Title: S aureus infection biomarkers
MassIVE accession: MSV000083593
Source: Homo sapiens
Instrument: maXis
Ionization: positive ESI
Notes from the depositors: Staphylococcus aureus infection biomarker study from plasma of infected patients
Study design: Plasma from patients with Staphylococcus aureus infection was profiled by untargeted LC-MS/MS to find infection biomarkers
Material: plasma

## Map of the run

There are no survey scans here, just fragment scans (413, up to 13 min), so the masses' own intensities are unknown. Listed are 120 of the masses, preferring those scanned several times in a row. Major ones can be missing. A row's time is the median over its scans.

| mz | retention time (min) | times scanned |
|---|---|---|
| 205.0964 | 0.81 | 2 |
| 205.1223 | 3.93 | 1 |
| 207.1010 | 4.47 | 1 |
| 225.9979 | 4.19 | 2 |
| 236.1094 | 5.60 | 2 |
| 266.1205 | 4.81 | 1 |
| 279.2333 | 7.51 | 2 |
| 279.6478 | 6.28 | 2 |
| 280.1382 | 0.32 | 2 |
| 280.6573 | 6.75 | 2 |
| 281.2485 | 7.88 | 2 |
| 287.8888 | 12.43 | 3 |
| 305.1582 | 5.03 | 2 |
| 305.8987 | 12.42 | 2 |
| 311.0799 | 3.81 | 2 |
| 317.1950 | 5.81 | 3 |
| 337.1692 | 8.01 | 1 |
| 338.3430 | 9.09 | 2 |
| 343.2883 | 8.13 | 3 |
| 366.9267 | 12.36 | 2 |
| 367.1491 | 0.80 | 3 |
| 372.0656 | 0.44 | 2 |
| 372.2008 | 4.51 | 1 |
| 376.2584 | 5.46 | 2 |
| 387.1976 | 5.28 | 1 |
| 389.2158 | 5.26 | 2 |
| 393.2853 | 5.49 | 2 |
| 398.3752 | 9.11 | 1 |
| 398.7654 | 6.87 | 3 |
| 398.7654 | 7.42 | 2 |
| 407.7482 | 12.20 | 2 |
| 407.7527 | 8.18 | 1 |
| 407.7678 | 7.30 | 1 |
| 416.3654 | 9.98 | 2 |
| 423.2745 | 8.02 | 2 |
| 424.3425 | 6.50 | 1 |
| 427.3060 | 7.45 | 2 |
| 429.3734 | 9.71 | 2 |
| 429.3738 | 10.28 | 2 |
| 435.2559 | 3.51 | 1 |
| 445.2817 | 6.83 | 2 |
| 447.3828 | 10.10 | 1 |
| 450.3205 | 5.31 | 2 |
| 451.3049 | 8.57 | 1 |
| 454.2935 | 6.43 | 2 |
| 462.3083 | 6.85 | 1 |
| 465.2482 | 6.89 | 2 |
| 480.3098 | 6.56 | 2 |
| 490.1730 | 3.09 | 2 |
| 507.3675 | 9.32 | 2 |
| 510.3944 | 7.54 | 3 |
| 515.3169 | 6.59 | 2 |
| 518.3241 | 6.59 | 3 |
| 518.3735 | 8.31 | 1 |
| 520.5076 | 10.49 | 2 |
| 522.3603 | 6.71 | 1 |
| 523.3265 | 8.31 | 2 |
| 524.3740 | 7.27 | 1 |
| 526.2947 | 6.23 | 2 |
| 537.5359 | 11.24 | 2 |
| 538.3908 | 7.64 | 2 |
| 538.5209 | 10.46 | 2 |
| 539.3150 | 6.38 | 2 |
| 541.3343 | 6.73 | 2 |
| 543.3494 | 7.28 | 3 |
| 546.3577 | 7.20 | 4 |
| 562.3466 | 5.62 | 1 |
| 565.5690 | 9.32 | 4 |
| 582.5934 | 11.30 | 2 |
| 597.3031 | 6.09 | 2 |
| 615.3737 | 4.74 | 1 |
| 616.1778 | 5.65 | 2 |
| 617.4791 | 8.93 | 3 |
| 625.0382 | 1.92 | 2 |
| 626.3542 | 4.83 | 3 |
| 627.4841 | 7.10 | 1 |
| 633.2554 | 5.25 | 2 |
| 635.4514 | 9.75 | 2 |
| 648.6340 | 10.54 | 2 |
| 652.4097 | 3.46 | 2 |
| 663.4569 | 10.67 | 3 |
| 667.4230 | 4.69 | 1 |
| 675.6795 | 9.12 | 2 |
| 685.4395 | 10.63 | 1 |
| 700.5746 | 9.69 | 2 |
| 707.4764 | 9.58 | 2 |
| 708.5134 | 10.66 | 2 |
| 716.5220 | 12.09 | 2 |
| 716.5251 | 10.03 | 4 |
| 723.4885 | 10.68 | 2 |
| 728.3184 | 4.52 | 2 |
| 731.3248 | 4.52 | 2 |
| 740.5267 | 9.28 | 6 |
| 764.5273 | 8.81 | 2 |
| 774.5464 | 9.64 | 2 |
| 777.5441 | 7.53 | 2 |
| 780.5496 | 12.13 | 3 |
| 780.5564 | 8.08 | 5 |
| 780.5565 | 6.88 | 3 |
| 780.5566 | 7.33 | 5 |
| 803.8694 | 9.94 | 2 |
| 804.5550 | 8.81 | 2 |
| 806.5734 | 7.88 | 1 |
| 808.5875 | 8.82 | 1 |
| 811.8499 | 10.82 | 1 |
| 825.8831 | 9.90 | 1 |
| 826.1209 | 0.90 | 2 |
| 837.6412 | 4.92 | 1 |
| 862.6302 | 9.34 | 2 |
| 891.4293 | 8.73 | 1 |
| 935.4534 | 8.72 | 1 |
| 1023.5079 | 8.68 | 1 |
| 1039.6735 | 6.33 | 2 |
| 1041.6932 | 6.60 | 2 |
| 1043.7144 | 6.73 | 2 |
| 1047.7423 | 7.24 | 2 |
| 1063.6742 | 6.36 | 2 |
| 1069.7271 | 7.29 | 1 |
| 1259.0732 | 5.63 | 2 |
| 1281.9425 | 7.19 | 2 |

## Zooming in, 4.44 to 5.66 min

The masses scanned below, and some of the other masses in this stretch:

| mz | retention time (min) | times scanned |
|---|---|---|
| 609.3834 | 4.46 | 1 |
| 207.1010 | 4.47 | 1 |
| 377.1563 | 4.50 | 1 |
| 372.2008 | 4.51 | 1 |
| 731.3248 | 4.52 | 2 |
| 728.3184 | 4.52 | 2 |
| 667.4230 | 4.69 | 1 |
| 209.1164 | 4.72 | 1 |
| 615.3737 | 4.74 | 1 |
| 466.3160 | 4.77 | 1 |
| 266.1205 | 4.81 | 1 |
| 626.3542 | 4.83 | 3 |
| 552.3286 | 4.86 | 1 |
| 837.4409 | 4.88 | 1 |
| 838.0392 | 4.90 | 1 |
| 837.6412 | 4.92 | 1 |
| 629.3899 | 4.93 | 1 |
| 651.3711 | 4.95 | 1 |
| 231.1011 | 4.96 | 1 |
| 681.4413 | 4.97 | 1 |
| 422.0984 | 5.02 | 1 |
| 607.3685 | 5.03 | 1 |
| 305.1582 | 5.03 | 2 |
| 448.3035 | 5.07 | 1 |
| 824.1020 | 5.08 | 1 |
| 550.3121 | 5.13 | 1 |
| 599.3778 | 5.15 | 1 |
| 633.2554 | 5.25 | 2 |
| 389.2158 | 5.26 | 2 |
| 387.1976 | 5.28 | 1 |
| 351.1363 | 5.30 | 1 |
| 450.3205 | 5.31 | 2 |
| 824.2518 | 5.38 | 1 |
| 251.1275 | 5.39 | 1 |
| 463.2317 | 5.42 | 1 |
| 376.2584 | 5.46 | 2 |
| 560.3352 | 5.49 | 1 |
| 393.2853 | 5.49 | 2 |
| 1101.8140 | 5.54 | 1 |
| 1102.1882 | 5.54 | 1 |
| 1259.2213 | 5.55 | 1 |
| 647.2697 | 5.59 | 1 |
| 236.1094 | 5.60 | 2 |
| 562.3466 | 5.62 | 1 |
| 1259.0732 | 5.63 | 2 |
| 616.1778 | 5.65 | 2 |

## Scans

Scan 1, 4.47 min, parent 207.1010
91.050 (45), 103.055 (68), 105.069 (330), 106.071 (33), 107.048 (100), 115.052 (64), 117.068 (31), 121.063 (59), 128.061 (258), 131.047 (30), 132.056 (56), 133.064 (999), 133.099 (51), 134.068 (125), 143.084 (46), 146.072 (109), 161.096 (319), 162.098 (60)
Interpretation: Likely formula C12H14O3 ([M+H]+, ion C12H15O3+).
Fragment ions:
103.055 C8H7+
105.069 C8H9+
107.048 C7H7O+
115.052 C9H7+
121.063 C8H9O+
133.064 C9H9O+
143.084 C11H11+
161.096 C11H13O+

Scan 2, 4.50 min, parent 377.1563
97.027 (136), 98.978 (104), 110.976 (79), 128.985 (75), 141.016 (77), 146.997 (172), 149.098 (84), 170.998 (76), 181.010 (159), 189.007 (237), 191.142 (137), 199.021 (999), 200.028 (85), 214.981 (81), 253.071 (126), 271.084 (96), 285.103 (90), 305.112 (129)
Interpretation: Likely formula C18H26O7 ([M+Na]+, ion C18H26NaO7+). A better scan would help confirm this.
Ranked candidates for C18H26O7 [M+Na]+:
Propofol .beta.-Glucuronide, CC(C)c1cccc(C(C)C)c1OC1OC(C(=O)O)C(O)C(O)C1O 0.25
something else 0.75
Fragment ions:
181.010 C6H6NaO5+
253.071 C12H13O6+

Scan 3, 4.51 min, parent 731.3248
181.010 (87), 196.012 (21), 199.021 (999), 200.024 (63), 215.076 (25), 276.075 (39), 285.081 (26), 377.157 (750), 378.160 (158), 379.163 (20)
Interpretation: Comes out with scan 2, and together they fit one molecule, C18H26O7, as [M+Na]+ there and [2M+Na]+ here. That would make the ion C36H52NaO14+.
Fragment ions:
181.010 C6H6NaO5+

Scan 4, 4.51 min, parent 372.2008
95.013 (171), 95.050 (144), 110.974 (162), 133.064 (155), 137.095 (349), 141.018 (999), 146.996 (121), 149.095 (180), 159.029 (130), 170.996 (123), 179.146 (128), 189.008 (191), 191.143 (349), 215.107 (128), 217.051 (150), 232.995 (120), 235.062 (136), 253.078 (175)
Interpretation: Elutes with scan 2, and together they fit one molecule, C18H26O7, as [M+Na]+ there and [M+NH4]+ here. That would make the ion C18H30NO7+.
Ranked candidates for C18H26O7 [M+NH4]+:
Propofol .beta.-Glucuronide, CC(C)c1cccc(C(C)C)c1OC1OC(C(=O)O)C(O)C(O)C1O 0.43
something else 0.57
Fragment ions:
95.013 C5H3O2+
95.050 C6H7O+
133.064 C9H9O+
137.095 C9H13O+
141.018 C6H5O4+
149.095 C10H13O+
159.029 C6H7O5+
191.143 C13H19O+

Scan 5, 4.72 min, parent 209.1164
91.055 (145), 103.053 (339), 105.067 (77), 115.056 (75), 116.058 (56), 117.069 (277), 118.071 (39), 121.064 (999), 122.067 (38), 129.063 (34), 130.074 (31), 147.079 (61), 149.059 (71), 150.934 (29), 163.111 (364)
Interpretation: Likely formula C12H16O3 ([M+H]+, ion C12H17O3+).
Fragment ions:
91.055 C7H7+
103.053 C8H7+
117.069 C9H9+
121.064 C8H9O+
147.079 C10H11O+
149.059 C9H9O2+
163.111 C11H15O+

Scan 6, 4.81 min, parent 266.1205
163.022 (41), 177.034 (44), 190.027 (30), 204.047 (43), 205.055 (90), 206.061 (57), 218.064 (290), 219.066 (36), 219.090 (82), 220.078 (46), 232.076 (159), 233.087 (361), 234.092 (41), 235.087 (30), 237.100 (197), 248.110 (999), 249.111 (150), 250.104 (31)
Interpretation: Likely formula C14H19NO2S ([M+H]+, ion C14H20NO2S+).
Fragment ions:
163.022 C9H7OS+
177.034 C10H9OS+
204.047 C11H10NOS+
206.061 C11H12NOS+
218.064 C12H12NOS+
220.078 C12H14NOS+
232.076 C13H14NOS+
248.110 C14H18NOS+

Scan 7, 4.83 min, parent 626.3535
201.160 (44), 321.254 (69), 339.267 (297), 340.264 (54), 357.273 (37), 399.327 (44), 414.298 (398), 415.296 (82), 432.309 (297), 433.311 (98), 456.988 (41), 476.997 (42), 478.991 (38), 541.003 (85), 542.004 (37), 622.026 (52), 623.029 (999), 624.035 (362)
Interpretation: Likely formula C32H51NO11 ([M+H]+, ion C32H52NO11+). Much of the strong signal is not assigned to this ion.

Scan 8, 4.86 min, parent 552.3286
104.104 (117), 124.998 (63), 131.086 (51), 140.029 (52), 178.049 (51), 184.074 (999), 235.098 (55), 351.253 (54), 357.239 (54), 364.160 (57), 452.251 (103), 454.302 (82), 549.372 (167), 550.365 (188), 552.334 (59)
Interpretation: A weak lead: LPC 18:2;O2, C26H50NO9P, [M+H]+. A better scan would help confirm this.
Fragment ions:
124.998 C2H6O4P+
131.086 C10H11+
178.049 C9H8NO3+
235.098 C13H15O4+
351.253 C21H35O4+
452.251 C24H39NO5P+
552.334 C26H51NO9P+ precursor

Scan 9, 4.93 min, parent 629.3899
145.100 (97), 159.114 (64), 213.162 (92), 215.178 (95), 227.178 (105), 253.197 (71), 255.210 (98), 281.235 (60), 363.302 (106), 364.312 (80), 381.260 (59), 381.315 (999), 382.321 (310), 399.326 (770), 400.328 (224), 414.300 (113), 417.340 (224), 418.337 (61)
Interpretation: Likely formula C33H56O11 ([M+H]+, ion C33H57O11+).

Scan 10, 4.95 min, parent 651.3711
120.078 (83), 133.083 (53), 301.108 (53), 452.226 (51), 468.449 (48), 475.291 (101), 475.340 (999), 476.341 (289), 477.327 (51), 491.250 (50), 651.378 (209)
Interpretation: Comes out with scan 9, and together they fit one molecule, C33H56O11, as [M+H]+ there and [M+Na]+ here. That would make the ion C33H56NaO11+.
Fragment ions:
301.108 C17H17O5+

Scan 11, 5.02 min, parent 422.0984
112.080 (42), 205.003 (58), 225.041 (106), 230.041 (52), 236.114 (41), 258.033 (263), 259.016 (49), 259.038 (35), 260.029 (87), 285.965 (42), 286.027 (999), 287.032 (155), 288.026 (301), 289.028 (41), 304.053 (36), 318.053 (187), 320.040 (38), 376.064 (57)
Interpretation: [M+H]+ of C20H20ClNO7, probably O-Des[2-aminoethyl]-O-carboxymethyl dehydroamlodipine, CCOC(=O)c1c(COCC(=O)O)nc(C)c(C(=O)OC)c1-c1ccccc1Cl. Likely class: Benzene and substituted derivatives.
Ranked candidates for C20H20ClNO7 [M+H]+:
O-Des[2-aminoethyl]-O-carboxymethyl dehydroamlodipine, CCOC(=O)c1c(COCC(=O)O)nc(C)c(C(=O)OC)c1-c1ccccc1Cl 0.87
something else 0.13
Fragment ions:
205.003 C11H6ClO2+
225.041 C10H9O6+
230.041 C6H13ClNO6+
258.033 C14H9ClNO2+
259.016 C14H8ClO3+
260.029 C10H11ClNO5+
286.027 C15H9ClNO3+
288.026 C11H11ClNO6+
318.053 C16H13ClNO4+

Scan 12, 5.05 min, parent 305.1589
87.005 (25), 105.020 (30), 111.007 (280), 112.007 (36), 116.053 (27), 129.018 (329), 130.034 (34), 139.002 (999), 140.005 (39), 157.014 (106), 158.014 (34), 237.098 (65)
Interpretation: Likely formula C14H24O7 ([M+H]+, ion C14H25O7+). Likely class: Carboxylic acids and derivatives.
Ranked candidates for C14H24O7 [M+H]+:
CCCCOC(=O)CC(O)(CC(=O)OCC)C(=O)OCC 0.06
5-butoxy-3-butoxycarbonyl-3-hydroxy-5-oxopentanoic acid, CCCCOC(=O)CC(O)(CC(=O)O)C(=O)OCCCC 0.05
1,3-Dibutyl citrate, CCCCOC(=O)CC(O)(CC(=O)OCCCC)C(=O)O 0.05
something else 0.84
Fragment ions:
111.007 C5H3O3+
129.018 C5H5O4+
157.014 C6H5O5+
237.098 C9H17O7+

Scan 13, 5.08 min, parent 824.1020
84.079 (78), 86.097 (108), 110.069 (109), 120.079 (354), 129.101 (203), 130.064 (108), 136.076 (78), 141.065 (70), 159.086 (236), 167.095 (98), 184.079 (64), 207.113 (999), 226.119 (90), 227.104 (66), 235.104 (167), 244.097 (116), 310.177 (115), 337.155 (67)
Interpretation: Fragments with one fitting formula: 86.097 C5H12N+, 84.079 C5H10N+. No formula scored well. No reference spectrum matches.

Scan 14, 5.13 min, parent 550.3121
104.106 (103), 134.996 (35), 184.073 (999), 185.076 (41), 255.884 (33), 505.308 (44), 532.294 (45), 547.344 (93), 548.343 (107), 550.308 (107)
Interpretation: Likely formula C26H48NO9P ([M+H]+, ion C26H49NO9P+).
Fragment ions:
104.106 C5H14NO+
550.308 C26H49NO9P+ precursor

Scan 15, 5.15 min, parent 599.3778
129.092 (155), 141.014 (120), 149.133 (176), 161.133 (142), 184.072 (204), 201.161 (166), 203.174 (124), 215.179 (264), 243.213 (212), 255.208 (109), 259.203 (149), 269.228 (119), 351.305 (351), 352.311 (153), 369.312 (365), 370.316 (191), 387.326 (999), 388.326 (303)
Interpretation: Likely formula C32H54O10 ([M+H]+, ion C32H55O10+). A better scan would help confirm this.
Fragment ions:
129.092 C7H13O2+
149.133 C11H17+
161.133 C12H17+
201.161 C15H21+
215.179 C16H23+
243.213 C18H27+
255.208 C19H27+
259.203 C18H27O+
269.228 C20H29+
369.312 C26H41O+
387.326 C26H43O2+

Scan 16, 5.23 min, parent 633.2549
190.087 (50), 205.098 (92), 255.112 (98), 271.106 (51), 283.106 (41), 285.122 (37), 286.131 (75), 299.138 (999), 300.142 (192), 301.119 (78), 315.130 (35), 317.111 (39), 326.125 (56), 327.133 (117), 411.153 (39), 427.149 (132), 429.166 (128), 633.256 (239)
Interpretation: Ion formula probably C33H37N4O9+.
Fragment ions:
190.087 C11H12NO2+
205.098 C11H13N2O2+
255.112 C15H15N2O2+
283.106 C16H15N2O3+
299.138 C17H19N2O3+
633.256 C33H37N4O9+ precursor

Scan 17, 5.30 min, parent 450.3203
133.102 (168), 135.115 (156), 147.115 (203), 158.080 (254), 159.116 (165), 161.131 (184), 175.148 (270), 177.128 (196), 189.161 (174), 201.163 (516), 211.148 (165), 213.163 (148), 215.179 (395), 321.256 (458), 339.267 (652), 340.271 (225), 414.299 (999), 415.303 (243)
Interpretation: [M+H]+ of C26H43NO5, probably Glycoursodeoxycholic acid, CC(CCC(=O)NCC(=O)O)C1CCC2C3C(O)CC4CC(O)CCC4(C)C3CCC12C. Likely class: Steroids and steroid derivatives.
Ranked candidates for C26H43NO5 [M+H]+:
Glycoursodeoxycholic acid, CC(CCC(=O)NCC(=O)O)C1CCC2C3C(O)CC4CC(O)CCC4(C)C3CCC12C 0.84
glycodeoxycholic acid, CC(CCC(=O)NCC(=O)O)C1CCC2C3CCC4CC(O)CCC4(C)C3CC(O)C12C 0.03
something else 0.13
Fragment ions:
133.102 C10H13+
135.115 C10H15+
147.115 C11H15+
158.080 C7H12NO3+ from *C(C)CCC(=O)NCC(=O)O
159.116 C12H15+
161.131 C12H17+
175.148 C13H19+
177.128 C12H17O+
189.161 C14H21+
201.163 C15H21+
211.148 C16H19+
213.163 C16H21+
215.179 C16H23+
321.256 C24H33+
339.267 C24H35O+
414.299 C26H40NO3+

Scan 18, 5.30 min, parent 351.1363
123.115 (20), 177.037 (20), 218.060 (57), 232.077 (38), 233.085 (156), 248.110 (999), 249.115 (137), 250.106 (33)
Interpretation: Formula candidates: C17H23N2O4S+, score 0.13. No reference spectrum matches.

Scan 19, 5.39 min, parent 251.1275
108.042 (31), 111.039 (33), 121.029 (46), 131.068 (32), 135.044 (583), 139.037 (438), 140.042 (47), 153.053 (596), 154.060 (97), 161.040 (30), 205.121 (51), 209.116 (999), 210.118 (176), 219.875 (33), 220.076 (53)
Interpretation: Likely formula C14H18O4 ([M+H]+, ion C14H19O4+).
Fragment ions:
121.029 C7H5O2+
135.044 C8H7O2+
139.037 C7H7O3+
153.053 C8H9O3+
205.121 C13H17O2+
209.116 C12H17O3+

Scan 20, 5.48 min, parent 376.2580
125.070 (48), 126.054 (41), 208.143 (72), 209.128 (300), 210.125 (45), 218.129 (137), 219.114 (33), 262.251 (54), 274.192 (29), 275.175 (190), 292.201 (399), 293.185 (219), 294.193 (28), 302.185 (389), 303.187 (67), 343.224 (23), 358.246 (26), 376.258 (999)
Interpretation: [M+H]+ of C21H33N3O3, probably CC(C)(C)C(=O)Nc1cc(NC(=O)C(C)(C)C)cc(NC(=O)C(C)(C)C)c1. Likely class: Benzene and substituted derivatives.
Ranked candidates for C21H33N3O3 [M+H]+:
CC(C)(C)C(=O)Nc1cc(NC(=O)C(C)(C)C)cc(NC(=O)C(C)(C)C)c1 0.70
something else 0.30
Fragment ions:
125.070 C6H9N2O+
126.054 C6H8NO2+
208.143 C11H18N3O+
209.128 C11H17N2O2+
218.129 C12H16N3O+
219.114 C12H15N2O2+
274.192 C16H24N3O+
275.175 C16H23N2O2+ from *c1cc(NC(=O)C(C)(C)C)cc(NC(=O)C(C)(C)C)c1
292.201 C16H26N3O2+ from *Nc1cc(NC(=O)C(C)(C)C)cc(NC(=O)C(C)(C)C)c1
293.185 C16H25N2O3+
302.185 C17H24N3O2+
358.246 C21H32N3O2+
376.258 C21H34N3O3+ precursor

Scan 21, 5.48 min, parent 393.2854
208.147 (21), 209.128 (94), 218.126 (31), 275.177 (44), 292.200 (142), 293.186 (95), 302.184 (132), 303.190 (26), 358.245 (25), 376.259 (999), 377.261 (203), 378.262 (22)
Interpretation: Comes out with scan 20, and the two masses fit one molecule, C21H33N3O3, as [M+H]+ there and [M+NH4]+ here. Tentatively CC(C)(C)C(=O)Nc1cc(NC(=O)C(C)(C)C)cc(NC(=O)C(C)(C)C)c1 (C21H33N3O3, [M+NH4]+).
Ranked candidates for C21H33N3O3 [M+NH4]+:
CC(C)(C)C(=O)Nc1cc(NC(=O)C(C)(C)C)cc(NC(=O)C(C)(C)C)c1 0.67
N-[3,5-bis(2-methylbutanoylamino)phenyl]-2-methylbutanamide, CCC(C)C(=O)Nc1cc(NC(=O)C(C)CC)cc(NC(=O)C(C)CC)c1 0.05
something else 0.28
Fragment ions:
209.128 C11H17N2O2+
275.177 C16H23N2O2+
292.200 C16H26N3O2+
293.186 C16H25N2O3+
376.259 C21H34N3O3+

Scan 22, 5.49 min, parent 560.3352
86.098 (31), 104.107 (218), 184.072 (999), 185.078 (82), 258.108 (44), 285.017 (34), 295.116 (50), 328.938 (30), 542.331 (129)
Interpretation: Likely formula C28H50NO8P ([M+H]+, ion C28H51NO8P+). Likely class: Glycerophospholipids.
Fragment ions:
104.107 C5H14NO+
258.108 C8H21NO6P+

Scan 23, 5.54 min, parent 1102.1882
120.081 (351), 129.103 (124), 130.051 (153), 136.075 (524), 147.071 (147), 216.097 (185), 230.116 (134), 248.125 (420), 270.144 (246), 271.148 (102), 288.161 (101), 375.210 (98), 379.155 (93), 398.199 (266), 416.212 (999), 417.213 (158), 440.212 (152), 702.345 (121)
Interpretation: Fragments with one fitting formula: 129.103 C6H13N2O+. No formula scored well. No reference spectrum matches.

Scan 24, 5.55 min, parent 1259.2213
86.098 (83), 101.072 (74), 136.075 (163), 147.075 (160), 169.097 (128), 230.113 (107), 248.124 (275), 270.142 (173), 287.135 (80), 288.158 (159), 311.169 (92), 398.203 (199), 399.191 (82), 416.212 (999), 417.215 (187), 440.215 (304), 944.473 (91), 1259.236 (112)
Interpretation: Fragments with one fitting formula: 147.075 C5H11N2O3+, 101.072 C4H9N2O+. No formula scored well. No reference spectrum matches.

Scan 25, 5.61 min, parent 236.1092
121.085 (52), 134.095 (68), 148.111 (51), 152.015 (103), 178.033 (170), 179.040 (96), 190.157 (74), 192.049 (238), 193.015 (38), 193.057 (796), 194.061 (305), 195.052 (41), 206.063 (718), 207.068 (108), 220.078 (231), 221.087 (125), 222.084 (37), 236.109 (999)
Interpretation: Likely formula C13H17NOS ([M+H]+, ion C13H18NOS+).
Fragment ions:
134.095 C9H12N+
148.111 C10H14N+
152.015 C7H6NOS+
178.033 C9H8NOS+
192.049 C10H10NOS+
206.063 C11H12NOS+
220.078 C12H14NOS+
236.109 C13H18NOS+ precursor

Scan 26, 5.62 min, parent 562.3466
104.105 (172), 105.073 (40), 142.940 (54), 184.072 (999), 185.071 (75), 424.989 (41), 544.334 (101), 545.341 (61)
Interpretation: Probably PC 20:2, C28H52NO8P, as [M+H]+.
Fragment ions:
104.105 C5H14NO+
544.334 C28H51NO7P+

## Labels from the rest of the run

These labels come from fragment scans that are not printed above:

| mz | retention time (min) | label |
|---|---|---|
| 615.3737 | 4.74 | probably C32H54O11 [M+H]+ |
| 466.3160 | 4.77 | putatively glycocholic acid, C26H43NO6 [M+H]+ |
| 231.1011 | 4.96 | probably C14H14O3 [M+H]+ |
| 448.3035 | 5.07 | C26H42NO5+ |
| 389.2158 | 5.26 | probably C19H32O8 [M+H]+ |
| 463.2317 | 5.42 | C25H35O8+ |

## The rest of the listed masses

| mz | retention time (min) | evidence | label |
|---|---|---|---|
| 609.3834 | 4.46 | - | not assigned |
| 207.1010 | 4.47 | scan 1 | probably C12H14O3 [M+H]+ |
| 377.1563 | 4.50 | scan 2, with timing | probably [M+Na]+ of the molecule that gives 372.2008 (C18H26O7) |
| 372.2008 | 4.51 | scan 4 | probably C18H26O7 [M+NH4]+ |
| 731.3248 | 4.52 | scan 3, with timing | probably [2M+Na]+ of the molecule that gives 372.2008 (C18H26O7) |
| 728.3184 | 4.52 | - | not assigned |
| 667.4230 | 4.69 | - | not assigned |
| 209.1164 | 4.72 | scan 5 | probably C12H16O3 [M+H]+ |
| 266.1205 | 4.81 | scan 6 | probably C14H19NO2S [M+H]+ |
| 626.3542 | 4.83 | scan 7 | probably C32H51NO11 [M+H]+ (the spectrum may be mixed) |
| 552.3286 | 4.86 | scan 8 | tentatively LPC 18:2;O2, C26H50NO9P [M+H]+ |
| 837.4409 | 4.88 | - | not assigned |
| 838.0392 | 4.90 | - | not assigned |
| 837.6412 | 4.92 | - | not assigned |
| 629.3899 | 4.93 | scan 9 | probably C33H56O11 [M+H]+ |
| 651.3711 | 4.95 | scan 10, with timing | probably [M+Na]+ of the molecule that gives 629.3899 (C33H56O11) |
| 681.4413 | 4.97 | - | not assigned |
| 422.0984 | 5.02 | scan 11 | likely O-Des[2-aminoethyl]-O-carboxymethyl dehydroamlodipine, C20H20ClNO7 [M+H]+ |
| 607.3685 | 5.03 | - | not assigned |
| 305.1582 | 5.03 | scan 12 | probably C14H24O7 [M+H]+ |
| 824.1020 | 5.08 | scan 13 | not assigned |
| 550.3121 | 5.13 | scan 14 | probably C26H48NO9P [M+H]+ |
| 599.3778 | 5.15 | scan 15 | probably C32H54O10 [M+H]+ |
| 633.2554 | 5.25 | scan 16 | tentatively C33H37N4O9+ |
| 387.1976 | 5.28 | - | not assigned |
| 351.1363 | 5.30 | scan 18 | not assigned |
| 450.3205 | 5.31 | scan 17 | likely Glycoursodeoxycholic acid, C26H43NO5 [M+H]+ |
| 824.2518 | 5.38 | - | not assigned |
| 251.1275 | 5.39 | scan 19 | probably C14H18O4 [M+H]+ |
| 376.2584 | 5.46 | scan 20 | likely CC(C)(C)C(=O)Nc1cc(NC(=O)C(C)(C)C)cc(NC(=O)C(C)(C)C)c1, C21H33N3O3 [M+H]+, usually a lab contaminant |
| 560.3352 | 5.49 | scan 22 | probably C28H50NO8P [M+H]+ |
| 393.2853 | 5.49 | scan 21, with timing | probably [M+NH4]+ of the molecule that gives 376.2584 (C21H33N3O3), usually a lab contaminant |
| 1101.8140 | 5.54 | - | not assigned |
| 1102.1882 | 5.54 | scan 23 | not assigned |
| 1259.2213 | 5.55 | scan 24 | not assigned |
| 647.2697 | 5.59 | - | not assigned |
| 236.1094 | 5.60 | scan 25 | probably C13H17NOS [M+H]+ |
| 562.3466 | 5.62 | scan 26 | likely PC 20:2, C28H52NO8P [M+H]+ |
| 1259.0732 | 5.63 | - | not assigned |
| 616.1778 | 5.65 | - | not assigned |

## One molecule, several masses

- At 4.51 min, 3 masses probably come from one molecule, C18H26O7: 372.2008 [M+NH4]+, 377.1563 [M+Na]+ and 731.3248 [2M+Na]+.
- At 4.93 min, 2 masses probably come from one molecule, C33H56O11: 629.3899 [M+H]+ and 651.3711 [M+Na]+.
- At 5.46 min, 2 masses probably come from one molecule, likely CC(C)(C)C(=O)Nc1cc(NC(=O)C(C)(C)C)cc(NC(=O)C(C)(C)C)c1 (C21H33N3O3), usually a lab contaminant: 376.2584 [M+H]+ and 393.2853 [M+NH4]+.